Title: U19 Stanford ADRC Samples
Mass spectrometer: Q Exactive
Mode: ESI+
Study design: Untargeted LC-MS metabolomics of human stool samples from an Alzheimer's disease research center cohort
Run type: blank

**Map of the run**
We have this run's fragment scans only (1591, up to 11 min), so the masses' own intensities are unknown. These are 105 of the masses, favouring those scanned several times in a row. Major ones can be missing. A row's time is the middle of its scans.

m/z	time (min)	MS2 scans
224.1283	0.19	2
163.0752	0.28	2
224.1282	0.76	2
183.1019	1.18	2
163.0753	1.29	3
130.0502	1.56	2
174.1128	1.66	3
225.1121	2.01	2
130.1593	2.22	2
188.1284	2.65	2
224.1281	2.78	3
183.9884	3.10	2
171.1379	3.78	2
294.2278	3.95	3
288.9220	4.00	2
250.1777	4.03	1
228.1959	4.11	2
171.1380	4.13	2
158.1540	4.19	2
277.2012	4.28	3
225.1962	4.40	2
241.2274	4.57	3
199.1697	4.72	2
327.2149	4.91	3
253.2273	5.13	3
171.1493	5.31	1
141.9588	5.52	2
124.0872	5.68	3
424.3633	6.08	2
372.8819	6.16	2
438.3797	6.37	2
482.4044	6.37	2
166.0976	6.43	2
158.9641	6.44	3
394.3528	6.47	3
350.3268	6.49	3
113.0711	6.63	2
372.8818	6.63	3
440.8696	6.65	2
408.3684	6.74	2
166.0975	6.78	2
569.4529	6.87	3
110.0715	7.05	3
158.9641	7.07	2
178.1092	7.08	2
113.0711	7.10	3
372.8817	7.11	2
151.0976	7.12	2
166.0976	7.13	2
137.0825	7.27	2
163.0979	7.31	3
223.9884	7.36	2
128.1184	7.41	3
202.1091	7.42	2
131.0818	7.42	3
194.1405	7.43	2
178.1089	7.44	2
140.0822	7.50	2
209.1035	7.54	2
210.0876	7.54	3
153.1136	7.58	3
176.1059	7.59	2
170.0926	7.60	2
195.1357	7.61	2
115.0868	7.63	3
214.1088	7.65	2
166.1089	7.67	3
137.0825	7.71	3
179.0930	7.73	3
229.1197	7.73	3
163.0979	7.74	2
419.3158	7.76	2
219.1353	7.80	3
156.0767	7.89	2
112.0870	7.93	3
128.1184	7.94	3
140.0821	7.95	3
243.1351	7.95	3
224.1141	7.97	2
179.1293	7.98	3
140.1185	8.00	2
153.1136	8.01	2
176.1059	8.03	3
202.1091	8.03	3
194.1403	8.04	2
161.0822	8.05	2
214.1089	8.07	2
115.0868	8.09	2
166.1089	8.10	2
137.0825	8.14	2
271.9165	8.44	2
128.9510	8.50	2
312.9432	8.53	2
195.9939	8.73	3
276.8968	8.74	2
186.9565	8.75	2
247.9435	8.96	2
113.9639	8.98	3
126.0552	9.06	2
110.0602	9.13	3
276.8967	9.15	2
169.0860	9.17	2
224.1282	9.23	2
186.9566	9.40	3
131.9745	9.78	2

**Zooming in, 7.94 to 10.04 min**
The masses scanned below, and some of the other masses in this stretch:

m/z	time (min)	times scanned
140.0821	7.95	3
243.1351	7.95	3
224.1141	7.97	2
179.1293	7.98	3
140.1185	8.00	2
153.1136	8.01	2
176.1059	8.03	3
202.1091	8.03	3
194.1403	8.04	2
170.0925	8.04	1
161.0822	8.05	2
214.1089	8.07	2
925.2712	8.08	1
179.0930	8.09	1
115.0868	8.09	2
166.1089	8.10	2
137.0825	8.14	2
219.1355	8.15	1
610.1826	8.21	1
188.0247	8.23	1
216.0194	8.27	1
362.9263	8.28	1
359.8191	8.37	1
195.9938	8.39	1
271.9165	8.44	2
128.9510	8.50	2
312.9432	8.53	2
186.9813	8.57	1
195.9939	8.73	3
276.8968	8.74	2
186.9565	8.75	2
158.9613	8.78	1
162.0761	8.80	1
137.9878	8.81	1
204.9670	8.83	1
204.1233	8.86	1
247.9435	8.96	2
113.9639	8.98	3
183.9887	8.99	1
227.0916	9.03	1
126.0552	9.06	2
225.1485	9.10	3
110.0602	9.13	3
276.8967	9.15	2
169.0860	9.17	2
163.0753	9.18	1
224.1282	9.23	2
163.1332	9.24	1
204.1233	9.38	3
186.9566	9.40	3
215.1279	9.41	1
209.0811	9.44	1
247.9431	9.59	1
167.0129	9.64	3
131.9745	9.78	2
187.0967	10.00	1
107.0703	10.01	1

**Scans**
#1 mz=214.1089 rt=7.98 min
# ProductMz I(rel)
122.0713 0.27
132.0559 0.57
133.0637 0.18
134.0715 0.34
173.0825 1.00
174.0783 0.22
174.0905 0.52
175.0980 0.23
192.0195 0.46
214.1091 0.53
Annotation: The ion is C11H12N5+. Confidence 0.96.
Peaks:
- m/z 214.1091 precursor
- m/z 175.0980 C9H11N4+ (C2HN lost)
- m/z 174.0905 C9H10N4+•
- m/z 174.0783 C8H8N5+ (C3H4 lost)
- m/z 173.0825 C9H9N4+ (C2H3N lost)
- m/z 134.0715 C7H8N3+ (C4H4N2 lost)
- m/z 133.0637 C7H7N3+•
- m/z 132.0559 C7H6N3+ (C4H6N2 lost)
- m/z 122.0713 C6H8N3+ (C5H4N2 lost)

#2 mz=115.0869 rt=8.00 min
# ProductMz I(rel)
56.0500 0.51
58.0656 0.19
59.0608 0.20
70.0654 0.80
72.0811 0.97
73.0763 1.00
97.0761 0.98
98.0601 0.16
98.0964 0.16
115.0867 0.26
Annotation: Likely formula C5H10N2O ([M+H]+, ion C5H11N2O+). Confidence 0.90.
Peaks:
- m/z 115.0867 precursor
- m/z 98.0601 C5H8NO+ (NH3 lost)
- m/z 97.0761 C5H9N2+ (H2O lost)
- m/z 73.0763 C3H9N2+ (C2H2O lost)
- m/z 72.0811 C4H10N+ (HNCO lost)
- m/z 70.0654 C4H8N+ (CH3NO lost)
- m/z 59.0608 C2H7N2+ (C3H4O lost)
- m/z 58.0656 C3H8N+ (C2H3NO lost)
- m/z 56.0500 C3H6N+ (C2H5NO lost)

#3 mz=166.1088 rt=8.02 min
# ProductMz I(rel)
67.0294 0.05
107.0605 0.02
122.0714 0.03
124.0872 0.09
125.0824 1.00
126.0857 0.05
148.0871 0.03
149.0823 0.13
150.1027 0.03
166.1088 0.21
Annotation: The ion is C7H12N5+. Confidence 1.00.
Peaks:
- m/z 166.1088 precursor
- m/z 149.0823 C7H9N4+ (NH3 lost)
- m/z 125.0824 C5H9N4+ (C2H3N lost)
- m/z 124.0872 C6H10N3+ (CH2N2 lost)
- m/z 67.0294 C3H3N2+ (C4H9N3 lost)

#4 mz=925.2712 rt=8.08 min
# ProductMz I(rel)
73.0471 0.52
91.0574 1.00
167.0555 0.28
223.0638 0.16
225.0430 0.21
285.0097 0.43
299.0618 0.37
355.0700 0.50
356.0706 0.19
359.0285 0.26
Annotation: Reads as siloxane background ion. Confidence 0.95.

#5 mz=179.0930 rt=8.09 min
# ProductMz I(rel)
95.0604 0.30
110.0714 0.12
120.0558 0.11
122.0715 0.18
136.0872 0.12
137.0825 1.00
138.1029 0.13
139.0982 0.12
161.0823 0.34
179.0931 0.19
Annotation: The ion is C8H11N4O+. Confidence 0.98.
Peaks:
- m/z 179.0931 precursor
- m/z 161.0823 C8H9N4+ (H2O lost)
- m/z 137.0825 C6H9N4+ (C2H2O lost)
- m/z 136.0872 C7H10N3+ (HNCO lost)
- m/z 122.0715 C6H8N3+ (C2H3NO lost)
- m/z 120.0558 C6H6N3+ (C2H5NO lost)
- m/z 110.0714 C5H8N3+ (C3H3NO lost)
- m/z 95.0604 C5H7N2+ (C3H4N2O lost)

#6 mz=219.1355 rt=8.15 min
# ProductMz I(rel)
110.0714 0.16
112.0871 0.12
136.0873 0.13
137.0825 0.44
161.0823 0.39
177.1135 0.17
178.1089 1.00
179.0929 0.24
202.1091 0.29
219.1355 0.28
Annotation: The ion is C10H15N6+. Confidence 0.97.
Peaks:
- m/z 219.1355 precursor
- m/z 202.1091 C10H12N5+ (NH3 lost)
- m/z 178.1089 C8H12N5+ (C2H3N lost)
- m/z 161.0823 C8H9N4+ (C2H6N2 lost)
- m/z 137.0825 C6H9N4+ (C4H6N2 lost)
- m/z 136.0873 C7H10N3+ (C3H5N3 lost)
- m/z 112.0871 C5H10N3+
- m/z 110.0714 C5H8N3+

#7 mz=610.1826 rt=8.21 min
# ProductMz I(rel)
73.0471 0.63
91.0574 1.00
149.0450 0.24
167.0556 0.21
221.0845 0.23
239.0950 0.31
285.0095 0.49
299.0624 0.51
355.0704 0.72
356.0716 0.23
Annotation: Reads as siloxane background ion. Confidence 0.95.

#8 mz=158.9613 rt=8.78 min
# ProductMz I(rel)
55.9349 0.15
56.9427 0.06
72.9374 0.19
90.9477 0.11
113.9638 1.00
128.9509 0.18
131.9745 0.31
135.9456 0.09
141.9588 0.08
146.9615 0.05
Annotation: Reads as salt cluster ion. Confidence 0.80.

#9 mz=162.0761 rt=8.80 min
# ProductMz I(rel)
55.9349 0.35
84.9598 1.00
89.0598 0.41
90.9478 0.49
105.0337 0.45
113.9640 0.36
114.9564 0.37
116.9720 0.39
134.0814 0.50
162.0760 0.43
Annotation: The ion is C6H12NO4+. Some main peaks are unassigned, so the spectrum may be mixed.

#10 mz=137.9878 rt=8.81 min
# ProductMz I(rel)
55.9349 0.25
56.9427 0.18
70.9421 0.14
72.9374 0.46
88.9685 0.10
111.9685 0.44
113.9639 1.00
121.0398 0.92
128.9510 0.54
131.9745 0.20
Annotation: Reads as inorganic or metal-containing ion. Confidence 0.80.

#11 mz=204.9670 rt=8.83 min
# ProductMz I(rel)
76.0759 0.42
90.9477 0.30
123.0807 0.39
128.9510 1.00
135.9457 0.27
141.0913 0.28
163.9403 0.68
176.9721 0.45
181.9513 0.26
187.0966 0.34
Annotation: Reads as inorganic or metal-containing ion. Confidence 0.80.

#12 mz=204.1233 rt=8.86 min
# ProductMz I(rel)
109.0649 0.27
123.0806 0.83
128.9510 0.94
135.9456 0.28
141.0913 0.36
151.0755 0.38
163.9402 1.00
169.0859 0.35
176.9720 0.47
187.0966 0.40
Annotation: Likely formula C9H14O4 ([M+NH4]+, ion C9H18NO4+). Some main peaks are unassigned, so the spectrum may be mixed.

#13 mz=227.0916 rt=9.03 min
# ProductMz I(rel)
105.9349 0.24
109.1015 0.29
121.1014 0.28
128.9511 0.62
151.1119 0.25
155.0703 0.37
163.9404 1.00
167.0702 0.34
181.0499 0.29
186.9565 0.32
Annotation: Likely formula C11H14O5 ([M+H]+, ion C11H15O5+). Confidence 0.96.
Structure candidates for C11H14O5 [M+H]+, most likely first:
- COc1cc(C(=O)CCO)cc(OC)c1O, p=0.12
- 3-hydroxy-1-(2-hydroxy-4,5-dimethoxyphenyl)propan-1-one, COc1cc(O)c(C(=O)CCO)cc1OC, p=0.03
- not listed, p=0.85
Peaks:
- m/z 181.0499 C9H9O4+ (C2H6O lost)
- m/z 167.0702 C9H11O3+ (C2H4O2 lost)
- m/z 155.0703 C8H11O3+ (C3H4O2 lost)
- m/z 121.1014 C9H13+
- m/z 109.1015 C8H13+

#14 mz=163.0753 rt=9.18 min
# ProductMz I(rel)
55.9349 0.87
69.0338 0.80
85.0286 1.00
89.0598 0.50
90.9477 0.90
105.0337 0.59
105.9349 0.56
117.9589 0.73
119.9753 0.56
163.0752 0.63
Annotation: The ion is C10H11O2+.

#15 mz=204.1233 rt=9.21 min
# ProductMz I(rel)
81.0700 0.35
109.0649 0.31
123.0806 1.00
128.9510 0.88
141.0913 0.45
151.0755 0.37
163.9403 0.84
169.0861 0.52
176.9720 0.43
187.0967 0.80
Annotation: Likely formula C9H14O4 ([M+NH4]+, ion C9H18NO4+). Confidence 0.97.
Peaks:
- m/z 187.0967 C9H15O4+ (NH3 lost)
- m/z 169.0861 C9H13O3+ (H2O + NH3 lost)
- m/z 151.0755 C9H11O2+ (2 H2O + NH3 lost)
- m/z 141.0913 C8H13O2+ (CH5NO2 lost)
- m/z 123.0806 C8H11O+
- m/z 109.0649 C7H9O+
- m/z 81.0700 C6H9+

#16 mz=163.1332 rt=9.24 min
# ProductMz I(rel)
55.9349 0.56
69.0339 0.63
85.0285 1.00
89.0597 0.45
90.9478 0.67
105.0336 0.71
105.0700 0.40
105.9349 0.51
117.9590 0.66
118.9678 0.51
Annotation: Best ion formula, uncertain: C8H19O3+. Some main peaks are unassigned, so the spectrum may be mixed.

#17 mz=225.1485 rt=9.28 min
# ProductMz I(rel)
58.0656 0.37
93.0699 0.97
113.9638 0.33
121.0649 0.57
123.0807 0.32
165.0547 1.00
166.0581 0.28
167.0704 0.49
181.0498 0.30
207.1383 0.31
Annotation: Best ion formula, uncertain: C13H21O3+. Confidence 0.88.
Peaks:
- m/z 207.1383 C13H19O2+ (H2O lost)
- m/z 167.0704 C9H11O3+ (C4H10 lost)
- m/z 123.0807 C8H11O+
- m/z 121.0649 C8H9O+
- m/z 93.0699 C7H9+

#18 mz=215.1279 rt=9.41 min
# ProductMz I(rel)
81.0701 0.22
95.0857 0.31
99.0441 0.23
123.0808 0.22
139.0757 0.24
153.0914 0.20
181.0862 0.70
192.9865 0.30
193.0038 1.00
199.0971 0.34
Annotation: Best ion formula, uncertain: C11H19O4+. Confidence 0.88.
Peaks:
- m/z 199.0971 C10H15O4+ (CH4 lost)
- m/z 181.0862 C10H13O3+
- m/z 153.0914 C9H13O2+ (C2H6O2 lost)
- m/z 139.0757 C8H11O2+ (C3H8O2 lost)
- m/z 123.0808 C8H11O+ (C3H8O3 lost)
- m/z 99.0441 C5H7O2+
- m/z 95.0857 C7H11+
- m/z 81.0701 C6H9+

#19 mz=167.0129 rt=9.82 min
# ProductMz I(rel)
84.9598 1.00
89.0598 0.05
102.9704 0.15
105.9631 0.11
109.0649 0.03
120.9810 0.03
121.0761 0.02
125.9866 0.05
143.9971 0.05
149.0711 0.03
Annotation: Reads as inorganic or metal-containing ion. Confidence 0.80.

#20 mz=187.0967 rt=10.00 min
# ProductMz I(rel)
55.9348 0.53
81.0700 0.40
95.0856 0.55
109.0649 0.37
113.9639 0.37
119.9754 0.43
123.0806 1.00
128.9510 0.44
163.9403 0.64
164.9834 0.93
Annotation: Likely formula C9H14O4 ([M+H]+, ion C9H15O4+). Some main peaks are unassigned, so the spectrum may be mixed.

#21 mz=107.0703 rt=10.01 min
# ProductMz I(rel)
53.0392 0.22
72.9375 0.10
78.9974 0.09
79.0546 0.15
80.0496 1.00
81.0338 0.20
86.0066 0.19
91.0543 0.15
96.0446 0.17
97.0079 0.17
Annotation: Likely formula C4H10O3 ([M+H]+, ion C4H11O3+). Some main peaks are unassigned, so the spectrum may be mixed.

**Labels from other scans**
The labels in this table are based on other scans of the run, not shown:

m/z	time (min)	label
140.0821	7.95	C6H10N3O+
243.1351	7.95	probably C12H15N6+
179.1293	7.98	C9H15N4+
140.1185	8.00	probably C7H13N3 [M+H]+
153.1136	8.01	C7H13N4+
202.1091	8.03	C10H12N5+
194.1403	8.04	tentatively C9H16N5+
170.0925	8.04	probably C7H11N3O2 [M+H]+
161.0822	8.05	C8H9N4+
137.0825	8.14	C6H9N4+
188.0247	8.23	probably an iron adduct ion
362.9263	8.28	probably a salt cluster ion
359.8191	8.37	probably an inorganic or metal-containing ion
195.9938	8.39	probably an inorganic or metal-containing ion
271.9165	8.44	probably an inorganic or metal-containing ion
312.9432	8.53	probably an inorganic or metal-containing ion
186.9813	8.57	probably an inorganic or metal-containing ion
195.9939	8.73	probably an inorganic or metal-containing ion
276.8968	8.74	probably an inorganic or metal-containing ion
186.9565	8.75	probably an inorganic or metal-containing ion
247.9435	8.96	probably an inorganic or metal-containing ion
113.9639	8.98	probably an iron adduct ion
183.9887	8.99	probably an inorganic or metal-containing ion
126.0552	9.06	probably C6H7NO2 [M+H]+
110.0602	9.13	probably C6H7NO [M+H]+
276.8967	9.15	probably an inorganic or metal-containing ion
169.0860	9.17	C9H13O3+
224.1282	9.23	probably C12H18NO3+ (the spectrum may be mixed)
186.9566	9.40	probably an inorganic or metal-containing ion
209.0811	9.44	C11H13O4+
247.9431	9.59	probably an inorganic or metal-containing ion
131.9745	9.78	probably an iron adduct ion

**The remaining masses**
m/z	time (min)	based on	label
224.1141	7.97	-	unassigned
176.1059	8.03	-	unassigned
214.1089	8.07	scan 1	C11H12N5+
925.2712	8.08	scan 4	probably a siloxane background ion
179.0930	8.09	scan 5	C8H11N4O+
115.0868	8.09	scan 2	probably C5H10N2O [M+H]+
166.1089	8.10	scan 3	C7H12N5+
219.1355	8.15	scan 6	C10H15N6+
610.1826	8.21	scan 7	probably a siloxane background ion
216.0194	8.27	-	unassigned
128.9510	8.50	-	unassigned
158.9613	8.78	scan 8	probably a salt cluster ion
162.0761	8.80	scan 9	probably C6H12NO4+ (the spectrum may be mixed)
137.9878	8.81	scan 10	probably an inorganic or metal-containing ion
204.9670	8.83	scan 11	probably an inorganic or metal-containing ion
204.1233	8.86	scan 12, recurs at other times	probably C9H14O4 [M+NH4]+ (the spectrum may be mixed) (perhaps background, or a peak's tail)
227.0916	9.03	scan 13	probably C11H14O5 [M+H]+
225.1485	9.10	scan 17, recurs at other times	tentatively C13H21O3+ (perhaps background, or a peak's tail)
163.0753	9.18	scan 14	probably C10H11O2+
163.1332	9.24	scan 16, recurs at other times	tentatively C8H19O3+ (the spectrum may be mixed) (perhaps background, or a peak's tail)
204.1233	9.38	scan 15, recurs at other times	probably C9H14O4 [M+NH4]+ (perhaps background, or a peak's tail)
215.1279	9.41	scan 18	tentatively C11H19O4+
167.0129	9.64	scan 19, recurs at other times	probably an inorganic or metal-containing ion (perhaps background, or a peak's tail)
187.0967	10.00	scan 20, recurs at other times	probably C9H14O4 [M+H]+ (the spectrum may be mixed) (perhaps background, or a peak's tail)
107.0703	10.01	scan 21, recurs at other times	probably C4H10O3 [M+H]+ (the spectrum may be mixed) (perhaps background, or a peak's tail)